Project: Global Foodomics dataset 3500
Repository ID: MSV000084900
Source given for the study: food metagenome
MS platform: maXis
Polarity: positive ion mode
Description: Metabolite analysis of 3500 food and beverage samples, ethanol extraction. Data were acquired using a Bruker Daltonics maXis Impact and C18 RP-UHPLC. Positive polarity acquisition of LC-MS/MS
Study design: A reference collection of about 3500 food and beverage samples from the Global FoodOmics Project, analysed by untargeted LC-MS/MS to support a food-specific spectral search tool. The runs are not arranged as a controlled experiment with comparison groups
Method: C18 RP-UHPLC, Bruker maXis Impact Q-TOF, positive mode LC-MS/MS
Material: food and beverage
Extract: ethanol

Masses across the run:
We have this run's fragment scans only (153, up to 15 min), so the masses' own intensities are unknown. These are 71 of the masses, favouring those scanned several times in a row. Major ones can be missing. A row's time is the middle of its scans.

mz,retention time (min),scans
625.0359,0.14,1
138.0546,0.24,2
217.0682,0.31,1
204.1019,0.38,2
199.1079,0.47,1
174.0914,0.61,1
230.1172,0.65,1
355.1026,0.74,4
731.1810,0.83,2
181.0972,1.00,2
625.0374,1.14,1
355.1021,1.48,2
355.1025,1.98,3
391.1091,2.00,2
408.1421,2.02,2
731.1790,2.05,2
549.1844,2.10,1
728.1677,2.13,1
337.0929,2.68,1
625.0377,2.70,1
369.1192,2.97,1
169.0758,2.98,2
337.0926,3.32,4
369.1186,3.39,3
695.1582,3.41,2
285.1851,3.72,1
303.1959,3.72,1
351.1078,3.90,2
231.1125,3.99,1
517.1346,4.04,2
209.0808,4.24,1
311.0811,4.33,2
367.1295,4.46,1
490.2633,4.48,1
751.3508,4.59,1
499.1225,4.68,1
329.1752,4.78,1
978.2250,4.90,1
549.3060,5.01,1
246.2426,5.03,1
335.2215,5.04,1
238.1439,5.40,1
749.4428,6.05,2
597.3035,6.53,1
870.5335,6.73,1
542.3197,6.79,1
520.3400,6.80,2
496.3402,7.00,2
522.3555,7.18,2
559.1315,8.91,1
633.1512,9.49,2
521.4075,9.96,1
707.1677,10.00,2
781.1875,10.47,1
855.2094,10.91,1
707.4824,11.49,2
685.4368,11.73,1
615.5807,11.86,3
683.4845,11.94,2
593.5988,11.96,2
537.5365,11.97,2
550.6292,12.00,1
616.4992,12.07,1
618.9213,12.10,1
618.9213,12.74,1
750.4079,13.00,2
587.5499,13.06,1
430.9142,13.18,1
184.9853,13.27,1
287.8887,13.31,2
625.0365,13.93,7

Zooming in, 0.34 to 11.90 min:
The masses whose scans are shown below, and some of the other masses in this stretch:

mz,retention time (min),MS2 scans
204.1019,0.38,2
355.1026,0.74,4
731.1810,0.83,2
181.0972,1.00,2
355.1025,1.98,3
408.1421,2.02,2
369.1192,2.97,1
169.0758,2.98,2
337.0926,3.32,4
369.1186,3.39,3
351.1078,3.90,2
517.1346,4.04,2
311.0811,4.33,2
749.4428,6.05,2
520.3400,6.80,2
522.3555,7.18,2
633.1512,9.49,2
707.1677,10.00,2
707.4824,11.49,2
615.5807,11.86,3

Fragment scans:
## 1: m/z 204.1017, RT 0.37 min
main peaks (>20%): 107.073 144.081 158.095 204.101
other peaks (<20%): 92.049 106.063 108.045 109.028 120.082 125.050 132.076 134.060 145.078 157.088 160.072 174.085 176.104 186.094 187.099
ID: Composition C12H14NO2+; not identified further. A better scan would help confirm this. Estimated probability 0.95.
Annotated peaks: 92.049 C6H6N+ | 107.073 C7H9N+• | 109.028 C6H5O2+ (loss of C6H9N) | 134.060 C8H8NO+ (loss of C4H6O) | 144.081 C10H10N+ (loss of C2H4O2) | 157.088 C11H11N+• | 187.099 C12H13NO+• | 204.101 precursor

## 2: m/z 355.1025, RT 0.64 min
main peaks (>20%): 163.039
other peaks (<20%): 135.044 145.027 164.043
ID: [M+H]+ of C16H18O9, probably Chlorogenic Acid, O=C(C=Cc1ccc(O)c(O)c1)OC1CC(O)(C(=O)O)CC(O)C1O. Estimated probability 0.87. Class: Cinnamic acids and derivatives.
Chance of each structure for C16H18O9 [M+H]+: Chlorogenic Acid, O=C(C=Cc1ccc(O)c(O)c1)OC1CC(O)(C(=O)O)CC(O)C1O: 0.87 | Cryptochlorogenic acid, O=C(C=Cc1ccc(O)c(O)c1)OC1C(O)CC(O)(C(=O)O)CC1O: 0.04 | none of these: 0.09
Annotated peaks: 135.044 C8H7O2+ | 145.027 C9H5O2+ | 163.039 C9H7O3+ caffeoyl acylium

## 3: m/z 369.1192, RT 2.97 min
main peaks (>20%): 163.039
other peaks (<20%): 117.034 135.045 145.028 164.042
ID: C17H21O9+; most likely C17H20O9 as [M+H]+. No structure assigned. Estimated probability 0.99. Class: Cinnamic acids and derivatives.
Annotated peaks: 117.034 C8H5O+ | 145.028 C9H5O2+ | 163.039 C9H7O3+

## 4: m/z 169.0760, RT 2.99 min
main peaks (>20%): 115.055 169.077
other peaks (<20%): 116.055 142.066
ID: Tentatively Norharman, c1ccc2c(c1)[nH]c1cnccc12 (C11H8N2, [M+H]+). Estimated probability 0.53.
Chance of each structure for C11H8N2 [M+H]+: Norharman, c1ccc2c(c1)[nH]c1cnccc12: 0.53 | 5-Carboline, c1ccc2c(c1)[nH]c1ccncc12: 0.04 | none of these: 0.43
Annotated peaks: 115.055 C9H7+ (loss of C2H2N2) | 169.077 precursor

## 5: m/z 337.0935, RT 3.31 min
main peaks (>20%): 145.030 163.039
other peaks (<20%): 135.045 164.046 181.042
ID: C16H17O8+; most likely C16H16O8 as [M+H]+. No structure assigned. Estimated probability 0.81. Class: Cinnamic acids and derivatives.
Chance of each structure for C16H16O8 [M+H]+: Dactylifric acid, O=C(C=Cc1ccc(O)c(O)c1)OC1C=C(C(=O)O)CC(O)C1O: 0.14 | 3-Caffeoylquinic acid lactone, O=C(C=Cc1ccc(O)c(O)c1)OC1CC2(O)CC(OC2=O)C1O: 0.09 | 4-o-caffeoylshikimic acid, O=C(C=Cc1ccc(O)c(O)c1)OC1C(O)C=C(C(=O)O)CC1O: 0.07 | O=C(C=Cc1ccc(O)c(O)c1)OC12CC(O)C(O)C(C1)OC2=O: 0.05 | none of these: 0.65
Annotated peaks: 163.039 C9H7O3+

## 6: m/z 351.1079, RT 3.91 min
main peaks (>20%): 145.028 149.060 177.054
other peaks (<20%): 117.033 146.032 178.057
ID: Composition C17H19O8+; not identified further. Estimated probability 1.00. Class: Cinnamic acids and derivatives.
Annotated peaks: 117.033 C8H5O+ | 145.028 C9H5O2+ | 149.060 C9H9O2+ | 177.054 C10H9O3+

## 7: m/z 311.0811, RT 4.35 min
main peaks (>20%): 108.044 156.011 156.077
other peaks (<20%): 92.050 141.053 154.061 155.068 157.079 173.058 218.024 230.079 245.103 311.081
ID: [M+H]+ of C12H14N4O4S, probably Sulfadimethoxine, COc1cc(NS(=O)(=O)c2ccc(N)cc2)nc(OC)n1. Estimated probability 0.79. Class: Benzene and substituted derivatives.
Chance of each structure for C12H14N4O4S [M+H]+: Sulfadimethoxine, COc1cc(NS(=O)(=O)c2ccc(N)cc2)nc(OC)n1: 0.79 | sulphamoprine, COc1cc(OC)nc(NS(=O)(=O)c2ccc(N)cc2)n1: 0.09 | Sulfadoxine, COc1ncnc(NS(=O)(=O)c2ccc(N)cc2)c1OC: 0.05 | none of these: 0.07
Annotated peaks: 92.050 C6H6N+ | 108.044 C6H6NO+ | 154.061 C6H8N3O2+ | 156.011 C6H6NO2S+ | 156.077 C6H10N3O2+ | 218.024 C6H8N3O4S+ (loss of C6H7N) | 245.103 C12H13N4O2+ (loss of H2O2S) | 311.081 precursor

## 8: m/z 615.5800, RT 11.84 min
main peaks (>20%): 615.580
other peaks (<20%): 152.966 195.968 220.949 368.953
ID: Reads as inorganic or metal-containing ion. Estimated probability 0.80.

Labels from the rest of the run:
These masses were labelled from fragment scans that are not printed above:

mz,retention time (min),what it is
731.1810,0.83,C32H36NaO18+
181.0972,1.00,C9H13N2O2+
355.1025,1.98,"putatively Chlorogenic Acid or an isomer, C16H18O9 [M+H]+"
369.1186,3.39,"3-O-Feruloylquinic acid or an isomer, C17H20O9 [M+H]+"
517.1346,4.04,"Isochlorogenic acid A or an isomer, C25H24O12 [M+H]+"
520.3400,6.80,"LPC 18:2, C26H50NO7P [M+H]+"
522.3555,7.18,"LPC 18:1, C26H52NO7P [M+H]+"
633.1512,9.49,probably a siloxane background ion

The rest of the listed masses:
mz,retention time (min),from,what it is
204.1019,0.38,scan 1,probably C12H14NO2+
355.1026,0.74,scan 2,"likely Chlorogenic Acid, C16H18O9 [M+H]+"
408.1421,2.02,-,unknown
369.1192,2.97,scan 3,probably C17H20O9 [M+H]+
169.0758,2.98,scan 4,"tentatively Norharman, C11H8N2 [M+H]+"
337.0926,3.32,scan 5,probably C16H16O8 [M+H]+
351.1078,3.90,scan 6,C17H19O8+
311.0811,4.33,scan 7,"likely Sulfadimethoxine, C12H14N4O4S [M+H]+, often an added standard"
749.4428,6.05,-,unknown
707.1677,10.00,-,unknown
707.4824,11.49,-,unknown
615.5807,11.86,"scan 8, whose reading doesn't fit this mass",unknown